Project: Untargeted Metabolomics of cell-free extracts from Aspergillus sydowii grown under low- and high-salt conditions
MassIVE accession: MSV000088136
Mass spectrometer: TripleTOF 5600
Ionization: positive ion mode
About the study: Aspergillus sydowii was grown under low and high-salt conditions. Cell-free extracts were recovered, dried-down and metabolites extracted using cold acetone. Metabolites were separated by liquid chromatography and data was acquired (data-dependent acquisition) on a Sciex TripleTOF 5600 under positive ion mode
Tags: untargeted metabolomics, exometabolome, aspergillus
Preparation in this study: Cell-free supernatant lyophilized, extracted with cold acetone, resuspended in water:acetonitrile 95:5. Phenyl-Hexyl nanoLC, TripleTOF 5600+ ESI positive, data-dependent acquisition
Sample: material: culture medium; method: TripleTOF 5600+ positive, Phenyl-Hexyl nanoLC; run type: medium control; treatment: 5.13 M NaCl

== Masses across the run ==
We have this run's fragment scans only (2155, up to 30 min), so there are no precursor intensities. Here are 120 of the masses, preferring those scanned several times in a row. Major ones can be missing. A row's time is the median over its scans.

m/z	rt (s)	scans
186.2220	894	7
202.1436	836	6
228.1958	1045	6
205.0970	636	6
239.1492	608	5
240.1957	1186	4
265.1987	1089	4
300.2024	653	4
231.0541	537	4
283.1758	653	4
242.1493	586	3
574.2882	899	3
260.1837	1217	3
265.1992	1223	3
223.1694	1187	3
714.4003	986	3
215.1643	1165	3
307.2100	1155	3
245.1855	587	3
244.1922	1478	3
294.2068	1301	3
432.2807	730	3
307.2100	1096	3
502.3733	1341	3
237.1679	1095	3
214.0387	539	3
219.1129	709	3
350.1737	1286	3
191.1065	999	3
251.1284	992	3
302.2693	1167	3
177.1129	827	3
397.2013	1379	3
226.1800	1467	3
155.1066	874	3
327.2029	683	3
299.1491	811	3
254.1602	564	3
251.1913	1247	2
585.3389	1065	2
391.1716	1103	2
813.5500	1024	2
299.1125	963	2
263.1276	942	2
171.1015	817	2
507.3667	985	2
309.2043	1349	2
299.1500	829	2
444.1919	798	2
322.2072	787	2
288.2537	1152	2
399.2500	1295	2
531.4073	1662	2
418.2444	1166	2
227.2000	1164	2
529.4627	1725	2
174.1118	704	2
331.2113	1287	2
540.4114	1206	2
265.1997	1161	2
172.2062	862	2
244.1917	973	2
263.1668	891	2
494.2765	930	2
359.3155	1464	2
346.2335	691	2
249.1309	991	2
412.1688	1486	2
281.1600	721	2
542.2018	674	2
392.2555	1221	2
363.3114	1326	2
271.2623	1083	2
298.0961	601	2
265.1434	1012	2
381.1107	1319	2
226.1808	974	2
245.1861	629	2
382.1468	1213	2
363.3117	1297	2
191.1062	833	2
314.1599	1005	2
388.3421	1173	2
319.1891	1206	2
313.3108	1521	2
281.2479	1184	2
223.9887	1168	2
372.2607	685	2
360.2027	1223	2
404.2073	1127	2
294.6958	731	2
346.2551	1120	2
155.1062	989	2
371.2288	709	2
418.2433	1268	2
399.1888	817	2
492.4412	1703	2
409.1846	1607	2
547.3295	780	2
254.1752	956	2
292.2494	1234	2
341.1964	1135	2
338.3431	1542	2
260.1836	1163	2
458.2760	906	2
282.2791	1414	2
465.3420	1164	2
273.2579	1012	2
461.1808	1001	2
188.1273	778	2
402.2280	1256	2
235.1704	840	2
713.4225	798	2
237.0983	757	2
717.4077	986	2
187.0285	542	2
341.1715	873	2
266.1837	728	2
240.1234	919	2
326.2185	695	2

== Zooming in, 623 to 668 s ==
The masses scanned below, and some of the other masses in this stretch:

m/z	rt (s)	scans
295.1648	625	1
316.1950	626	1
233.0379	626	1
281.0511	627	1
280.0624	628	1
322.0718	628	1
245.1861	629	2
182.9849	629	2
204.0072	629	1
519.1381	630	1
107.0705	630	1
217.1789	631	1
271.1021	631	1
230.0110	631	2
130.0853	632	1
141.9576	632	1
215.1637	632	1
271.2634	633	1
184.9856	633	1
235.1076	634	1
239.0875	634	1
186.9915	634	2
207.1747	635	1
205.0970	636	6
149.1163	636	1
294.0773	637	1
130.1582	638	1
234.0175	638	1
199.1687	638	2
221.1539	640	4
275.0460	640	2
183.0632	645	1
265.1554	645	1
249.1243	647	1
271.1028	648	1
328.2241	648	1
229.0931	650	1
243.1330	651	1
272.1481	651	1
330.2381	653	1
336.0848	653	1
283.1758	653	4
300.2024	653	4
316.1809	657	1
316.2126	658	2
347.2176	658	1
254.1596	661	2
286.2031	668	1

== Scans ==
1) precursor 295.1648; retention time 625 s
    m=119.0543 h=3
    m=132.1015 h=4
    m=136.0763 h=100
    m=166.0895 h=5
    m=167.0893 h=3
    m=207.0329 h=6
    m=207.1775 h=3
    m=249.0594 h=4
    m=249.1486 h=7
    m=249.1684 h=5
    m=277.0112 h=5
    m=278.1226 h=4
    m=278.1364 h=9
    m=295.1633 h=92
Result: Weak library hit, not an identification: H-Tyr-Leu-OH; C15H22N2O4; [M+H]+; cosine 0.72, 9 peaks. Candidate ion formulas, none certain: C15H23N2O4+, score 0.85. If C15H23N2O4+: assigned product ions: 136.0763 C8H10NO+, 132.1015 C6H14NO2+.

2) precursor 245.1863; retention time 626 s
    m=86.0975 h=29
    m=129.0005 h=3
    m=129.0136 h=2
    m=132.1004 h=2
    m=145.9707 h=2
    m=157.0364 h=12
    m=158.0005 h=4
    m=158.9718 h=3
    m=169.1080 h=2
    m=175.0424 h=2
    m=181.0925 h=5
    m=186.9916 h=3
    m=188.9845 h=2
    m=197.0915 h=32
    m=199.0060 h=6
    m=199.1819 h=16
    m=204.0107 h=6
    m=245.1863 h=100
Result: Ion C12H25N2O3+, likely [M+H]+ of C12H24N2O3; structure open.

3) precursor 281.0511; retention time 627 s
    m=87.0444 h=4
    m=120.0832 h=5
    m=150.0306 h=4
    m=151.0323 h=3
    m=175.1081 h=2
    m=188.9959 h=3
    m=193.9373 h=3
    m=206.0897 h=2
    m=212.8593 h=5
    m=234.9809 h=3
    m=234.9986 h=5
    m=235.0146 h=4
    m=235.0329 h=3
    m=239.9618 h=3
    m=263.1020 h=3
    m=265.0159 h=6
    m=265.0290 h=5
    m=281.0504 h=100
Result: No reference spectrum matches. No confident formula. Fragments with one fitting formula: 87.0444 C4H7O2+.

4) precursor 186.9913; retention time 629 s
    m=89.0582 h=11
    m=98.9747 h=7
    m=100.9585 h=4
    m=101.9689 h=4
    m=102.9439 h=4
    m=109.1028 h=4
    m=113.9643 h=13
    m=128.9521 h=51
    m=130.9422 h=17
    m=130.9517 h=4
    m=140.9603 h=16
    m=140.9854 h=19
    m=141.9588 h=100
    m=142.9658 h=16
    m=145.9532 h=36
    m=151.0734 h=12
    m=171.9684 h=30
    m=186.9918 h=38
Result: Reads as inorganic or metal-containing ion.

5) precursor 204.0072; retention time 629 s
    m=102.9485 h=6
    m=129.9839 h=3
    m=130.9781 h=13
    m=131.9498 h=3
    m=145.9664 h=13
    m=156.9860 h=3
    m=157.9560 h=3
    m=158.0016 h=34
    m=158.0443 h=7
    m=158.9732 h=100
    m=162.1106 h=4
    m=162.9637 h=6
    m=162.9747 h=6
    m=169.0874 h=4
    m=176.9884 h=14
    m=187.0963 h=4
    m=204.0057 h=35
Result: Reads as inorganic or metal-containing ion.

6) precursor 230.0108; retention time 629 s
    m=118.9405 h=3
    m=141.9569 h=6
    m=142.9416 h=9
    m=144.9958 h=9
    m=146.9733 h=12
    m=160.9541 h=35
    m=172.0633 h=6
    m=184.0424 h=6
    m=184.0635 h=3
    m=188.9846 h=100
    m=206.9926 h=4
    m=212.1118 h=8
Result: Reads as inorganic or metal-containing ion.

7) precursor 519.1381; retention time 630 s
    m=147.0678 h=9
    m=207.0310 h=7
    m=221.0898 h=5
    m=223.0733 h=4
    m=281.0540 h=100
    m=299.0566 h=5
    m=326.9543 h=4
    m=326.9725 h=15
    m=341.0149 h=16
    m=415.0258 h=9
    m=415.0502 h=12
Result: Reads as siloxane background ion.

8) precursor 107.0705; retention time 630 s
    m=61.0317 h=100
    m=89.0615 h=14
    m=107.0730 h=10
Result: Best ion formula, uncertain: C4H11O3+. This scan alone may not settle the call. Much of the strong signal is not assigned to this ion.

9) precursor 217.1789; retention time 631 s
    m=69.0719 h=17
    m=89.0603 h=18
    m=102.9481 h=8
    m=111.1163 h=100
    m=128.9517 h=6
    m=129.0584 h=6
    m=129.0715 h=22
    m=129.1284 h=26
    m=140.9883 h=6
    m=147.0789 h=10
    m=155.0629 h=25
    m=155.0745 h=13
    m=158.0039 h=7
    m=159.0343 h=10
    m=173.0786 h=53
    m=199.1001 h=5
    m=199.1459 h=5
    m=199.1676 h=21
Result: Best ion formula, uncertain: C12H25O3+. Another ion of the same compound would help confirm this.

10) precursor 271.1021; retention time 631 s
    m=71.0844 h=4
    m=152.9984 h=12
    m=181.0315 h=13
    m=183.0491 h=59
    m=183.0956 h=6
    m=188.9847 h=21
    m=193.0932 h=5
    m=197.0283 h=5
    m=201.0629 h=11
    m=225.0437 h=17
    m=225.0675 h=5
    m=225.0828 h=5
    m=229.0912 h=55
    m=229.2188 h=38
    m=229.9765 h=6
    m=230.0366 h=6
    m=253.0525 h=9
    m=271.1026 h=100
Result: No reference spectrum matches. No confident formula. Mass differences fit C2H2O to 229.0912.

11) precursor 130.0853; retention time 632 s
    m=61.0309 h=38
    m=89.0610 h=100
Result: Best ion formula, uncertain: C6H12NO2+. This scan alone may not settle the call.
Assigned peaks:
  89.0610 = C4H9O2+ (loss of C2H3N)

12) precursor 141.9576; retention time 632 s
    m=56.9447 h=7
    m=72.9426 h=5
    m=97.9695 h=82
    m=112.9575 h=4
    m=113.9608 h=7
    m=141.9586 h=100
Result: Reads as inorganic or metal-containing ion.

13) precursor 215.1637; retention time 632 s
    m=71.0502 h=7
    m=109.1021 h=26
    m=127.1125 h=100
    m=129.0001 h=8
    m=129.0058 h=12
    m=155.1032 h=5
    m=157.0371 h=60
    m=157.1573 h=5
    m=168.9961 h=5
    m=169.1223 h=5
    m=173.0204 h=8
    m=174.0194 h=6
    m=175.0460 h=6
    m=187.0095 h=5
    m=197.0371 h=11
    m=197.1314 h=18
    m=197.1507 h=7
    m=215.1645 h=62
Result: Best ion formula, uncertain: C12H23O3+.
Assigned peaks:
  215.1645 = precursor
  169.1223 = C10H17O2+ (loss of C2H6O)
  127.1125 = C8H15O+ (loss of C4H8O2)
  109.1021 = C8H13+
  71.0502 = C4H7O+

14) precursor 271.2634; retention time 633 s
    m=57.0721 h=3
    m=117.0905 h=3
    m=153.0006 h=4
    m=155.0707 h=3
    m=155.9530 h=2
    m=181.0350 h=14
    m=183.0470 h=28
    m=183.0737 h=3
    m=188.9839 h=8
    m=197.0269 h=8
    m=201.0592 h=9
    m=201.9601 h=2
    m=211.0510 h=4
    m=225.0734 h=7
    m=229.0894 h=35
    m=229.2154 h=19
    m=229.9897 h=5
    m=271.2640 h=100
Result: Best ion formula, uncertain: C17H35O2+.

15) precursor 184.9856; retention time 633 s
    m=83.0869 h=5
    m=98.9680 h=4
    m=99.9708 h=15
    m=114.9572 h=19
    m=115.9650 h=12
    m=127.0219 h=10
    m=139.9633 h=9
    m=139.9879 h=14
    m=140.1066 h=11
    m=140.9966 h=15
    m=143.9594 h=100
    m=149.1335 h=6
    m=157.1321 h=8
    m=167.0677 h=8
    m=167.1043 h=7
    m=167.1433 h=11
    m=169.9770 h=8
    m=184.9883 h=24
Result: Reads as inorganic or metal-containing ion.

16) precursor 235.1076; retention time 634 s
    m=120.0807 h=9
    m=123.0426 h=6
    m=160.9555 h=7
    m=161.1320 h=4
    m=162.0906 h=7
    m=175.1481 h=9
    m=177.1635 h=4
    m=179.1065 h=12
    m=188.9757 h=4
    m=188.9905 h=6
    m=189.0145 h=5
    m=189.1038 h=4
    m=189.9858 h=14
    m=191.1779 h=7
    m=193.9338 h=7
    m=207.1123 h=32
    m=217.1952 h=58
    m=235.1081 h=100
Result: Best ion formula, uncertain: C12H15N2O3+.

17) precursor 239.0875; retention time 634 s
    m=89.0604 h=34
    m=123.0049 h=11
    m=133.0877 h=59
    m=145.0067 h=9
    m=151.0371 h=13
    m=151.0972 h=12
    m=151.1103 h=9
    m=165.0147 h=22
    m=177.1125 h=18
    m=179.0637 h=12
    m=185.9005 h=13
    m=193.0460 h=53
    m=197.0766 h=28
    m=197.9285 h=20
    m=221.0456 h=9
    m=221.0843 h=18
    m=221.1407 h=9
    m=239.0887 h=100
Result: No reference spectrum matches. No confident formula. Mass differences fit C2H2O to 197.0766, C2H6O to 193.0460.

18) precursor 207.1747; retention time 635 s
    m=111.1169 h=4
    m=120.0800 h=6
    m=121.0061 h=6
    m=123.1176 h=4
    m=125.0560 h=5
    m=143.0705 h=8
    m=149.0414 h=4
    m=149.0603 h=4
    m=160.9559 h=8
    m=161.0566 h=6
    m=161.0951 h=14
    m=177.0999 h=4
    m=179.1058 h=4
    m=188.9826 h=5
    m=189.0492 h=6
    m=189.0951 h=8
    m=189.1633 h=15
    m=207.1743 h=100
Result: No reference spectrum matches. No confident formula. Fragments with one fitting formula: 123.1176 C9H15+, 111.1169 C8H15+.

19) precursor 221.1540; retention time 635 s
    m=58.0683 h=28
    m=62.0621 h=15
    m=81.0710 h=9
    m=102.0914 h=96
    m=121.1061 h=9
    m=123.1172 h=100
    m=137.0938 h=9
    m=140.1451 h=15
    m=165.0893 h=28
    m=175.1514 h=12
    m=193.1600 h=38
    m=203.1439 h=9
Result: Ion C14H21O2+, likely [M+H]+ of C14H20O2; structure open.

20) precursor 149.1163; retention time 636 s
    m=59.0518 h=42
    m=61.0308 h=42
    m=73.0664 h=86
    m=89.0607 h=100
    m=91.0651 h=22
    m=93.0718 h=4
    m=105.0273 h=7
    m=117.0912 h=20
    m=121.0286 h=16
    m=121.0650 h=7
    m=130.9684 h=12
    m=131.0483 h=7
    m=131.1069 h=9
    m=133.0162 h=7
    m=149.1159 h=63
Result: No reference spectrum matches. No confident formula. Mass differences fit CH4O to 117.0912. Fragments with one fitting formula: 89.0607 C4H9O2+.

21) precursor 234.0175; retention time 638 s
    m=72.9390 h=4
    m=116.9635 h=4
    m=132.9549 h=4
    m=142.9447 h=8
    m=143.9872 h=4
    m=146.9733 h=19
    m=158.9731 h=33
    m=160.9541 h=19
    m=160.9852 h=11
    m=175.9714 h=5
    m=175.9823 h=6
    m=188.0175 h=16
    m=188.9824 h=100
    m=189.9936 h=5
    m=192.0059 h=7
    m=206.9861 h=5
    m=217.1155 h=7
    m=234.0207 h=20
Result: Reads as inorganic or metal-containing ion.

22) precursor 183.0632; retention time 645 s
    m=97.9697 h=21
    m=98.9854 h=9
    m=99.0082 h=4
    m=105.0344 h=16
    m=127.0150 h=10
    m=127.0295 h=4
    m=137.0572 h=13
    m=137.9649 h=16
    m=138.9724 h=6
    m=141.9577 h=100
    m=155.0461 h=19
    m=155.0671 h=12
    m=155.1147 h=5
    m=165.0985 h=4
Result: Best ion formula, uncertain: C7H12NaO4+.

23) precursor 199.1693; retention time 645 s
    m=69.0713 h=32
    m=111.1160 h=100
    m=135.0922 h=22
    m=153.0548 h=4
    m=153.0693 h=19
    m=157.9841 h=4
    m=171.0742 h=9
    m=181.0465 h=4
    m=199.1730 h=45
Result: The ion is C12H23O2+. This scan alone may not settle the call.

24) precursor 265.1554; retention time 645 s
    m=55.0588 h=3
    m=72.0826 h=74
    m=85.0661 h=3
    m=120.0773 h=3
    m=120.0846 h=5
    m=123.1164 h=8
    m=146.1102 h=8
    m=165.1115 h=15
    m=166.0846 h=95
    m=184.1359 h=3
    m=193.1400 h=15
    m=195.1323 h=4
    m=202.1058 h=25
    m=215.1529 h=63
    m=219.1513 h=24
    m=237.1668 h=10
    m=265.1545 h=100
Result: The ion is C14H21N2O3+. This scan alone may not settle the call.

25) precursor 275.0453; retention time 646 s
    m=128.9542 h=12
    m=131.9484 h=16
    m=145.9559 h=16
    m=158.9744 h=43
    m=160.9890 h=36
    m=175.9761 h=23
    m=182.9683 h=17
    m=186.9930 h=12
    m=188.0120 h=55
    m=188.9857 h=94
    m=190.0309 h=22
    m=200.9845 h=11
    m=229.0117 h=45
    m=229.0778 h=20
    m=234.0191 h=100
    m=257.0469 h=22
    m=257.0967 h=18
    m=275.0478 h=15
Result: Reads as metal adduct ion.

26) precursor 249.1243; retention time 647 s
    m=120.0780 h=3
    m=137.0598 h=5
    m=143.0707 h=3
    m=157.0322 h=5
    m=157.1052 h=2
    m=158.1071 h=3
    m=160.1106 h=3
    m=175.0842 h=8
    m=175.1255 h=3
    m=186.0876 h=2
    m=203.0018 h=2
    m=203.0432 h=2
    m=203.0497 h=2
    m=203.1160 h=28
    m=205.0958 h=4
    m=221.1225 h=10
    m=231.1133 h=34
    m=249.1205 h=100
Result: Reads as calcium adduct ion (CaC9H23NO4+).

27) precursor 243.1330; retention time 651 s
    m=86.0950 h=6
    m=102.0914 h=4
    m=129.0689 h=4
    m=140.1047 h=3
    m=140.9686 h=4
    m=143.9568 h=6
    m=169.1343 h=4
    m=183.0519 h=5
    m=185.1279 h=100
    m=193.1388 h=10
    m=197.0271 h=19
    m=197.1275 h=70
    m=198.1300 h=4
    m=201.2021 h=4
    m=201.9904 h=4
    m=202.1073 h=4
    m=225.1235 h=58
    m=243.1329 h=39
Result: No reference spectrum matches. No confident formula. Mass differences fit H2O to 225.1235, CH2O2 to 197.1275.

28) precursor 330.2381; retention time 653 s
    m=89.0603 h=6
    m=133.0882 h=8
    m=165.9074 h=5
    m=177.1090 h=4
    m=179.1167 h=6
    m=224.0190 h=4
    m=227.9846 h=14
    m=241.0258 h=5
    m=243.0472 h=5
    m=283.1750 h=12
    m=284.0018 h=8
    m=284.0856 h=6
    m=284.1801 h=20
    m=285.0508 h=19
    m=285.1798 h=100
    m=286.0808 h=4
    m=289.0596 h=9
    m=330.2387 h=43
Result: Best ion formula, uncertain: C16H32N3O4+. This scan alone may not settle the call.

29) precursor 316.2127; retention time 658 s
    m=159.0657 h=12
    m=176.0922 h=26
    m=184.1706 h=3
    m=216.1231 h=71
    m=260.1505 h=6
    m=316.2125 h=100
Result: Tentatively COC(=O)CCC(=O)OCCN1C(C)(C)CC(O)CC1(C)C (C16H29NO5, [M+H]+).
Possible structures for C16H29NO5 [M+H]+ (probability):
  COC(=O)CCC(=O)OCCN1C(C)(C)CC(O)CC1(C)C, p=0.64
  C=C(CC(=O)OC)OOCCN1C(C)(C)CC(O)CC1(C)C, p=0.06
  COC(=O)CCC(=O)OCCN1C(C)(C)CCC(O)C1(C)C, p=0.03
  other, p=0.27
Assigned peaks:
  316.2125 = precursor
  260.1505 = C12H22NO5+ (loss of C4H8)
  216.1231 = C10H18NO4+
  176.0922 = C7H14NO4+
  159.0657 = C7H11O4+

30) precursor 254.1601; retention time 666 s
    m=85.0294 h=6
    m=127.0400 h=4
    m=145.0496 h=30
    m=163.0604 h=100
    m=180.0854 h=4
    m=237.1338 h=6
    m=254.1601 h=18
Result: Best ion formula, uncertain: C10H24NO6+. Much of the strong signal is not assigned to this ion.

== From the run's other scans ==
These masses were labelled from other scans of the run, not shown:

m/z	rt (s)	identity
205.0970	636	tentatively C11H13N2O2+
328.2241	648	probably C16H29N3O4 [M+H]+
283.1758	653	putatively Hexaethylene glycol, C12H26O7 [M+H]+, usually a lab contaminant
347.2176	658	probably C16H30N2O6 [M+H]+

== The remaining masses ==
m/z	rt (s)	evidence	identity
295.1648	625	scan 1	unknown
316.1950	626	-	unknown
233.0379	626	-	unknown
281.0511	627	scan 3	unknown
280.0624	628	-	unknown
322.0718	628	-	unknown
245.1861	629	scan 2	probably C12H24N2O3 [M+H]+
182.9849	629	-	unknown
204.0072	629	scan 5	probably an inorganic or metal-containing ion
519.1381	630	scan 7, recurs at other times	probably a siloxane background ion (perhaps background, or a peak's tail)
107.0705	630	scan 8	tentatively C4H11O3+ (the spectrum may be mixed)
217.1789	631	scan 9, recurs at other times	tentatively C12H25O3+ (perhaps background, or a peak's tail)
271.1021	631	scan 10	unknown
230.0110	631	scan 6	probably an inorganic or metal-containing ion
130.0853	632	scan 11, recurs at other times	tentatively C6H12NO2+ (perhaps background, or a peak's tail)
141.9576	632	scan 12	probably an inorganic or metal-containing ion
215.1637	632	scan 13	tentatively C12H23O3+
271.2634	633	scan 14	tentatively C17H35O2+
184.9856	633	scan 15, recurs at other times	probably an inorganic or metal-containing ion (perhaps background, or a peak's tail)
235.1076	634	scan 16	tentatively C12H15N2O3+
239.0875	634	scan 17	unknown
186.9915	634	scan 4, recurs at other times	probably an inorganic or metal-containing ion (perhaps background, or a peak's tail)
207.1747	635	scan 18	unknown
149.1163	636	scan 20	unknown
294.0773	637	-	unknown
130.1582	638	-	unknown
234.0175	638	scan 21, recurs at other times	probably an inorganic or metal-containing ion (perhaps background, or a peak's tail)
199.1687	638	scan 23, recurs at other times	probably C12H23O2+ (perhaps background, or a peak's tail)
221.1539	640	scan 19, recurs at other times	probably C14H20O2 [M+H]+ (perhaps background, or a peak's tail)
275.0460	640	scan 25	probably a metal adduct ion
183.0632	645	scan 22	tentatively C7H12NaO4+
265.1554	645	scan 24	probably C14H21N2O3+
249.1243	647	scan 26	probably a calcium adduct ion
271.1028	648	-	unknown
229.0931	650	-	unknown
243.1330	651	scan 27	unknown
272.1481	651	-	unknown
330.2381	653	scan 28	tentatively C16H32N3O4+
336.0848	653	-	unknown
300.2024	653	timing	probably [M+NH4]+ of the molecule that gives 283.1758 (putatively Hexaethylene glycol), usually a lab contaminant
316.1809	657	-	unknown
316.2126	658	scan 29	tentatively COC(=O)CCC(=O)OCCN1C(C)(C)CC(O)CC1(C)C, C16H29NO5 [M+H]+, usually a lab contaminant
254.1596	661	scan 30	tentatively C10H24NO6+ (the spectrum may be mixed), in a PEG-type series, so probably a contaminant
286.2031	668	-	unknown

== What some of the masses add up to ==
- At 653 s, 2 masses probably come from one molecule, putatively Hexaethylene glycol (C12H26O7), usually a lab contaminant: 283.1758 [M+H]+ and 300.2024 [M+NH4]+.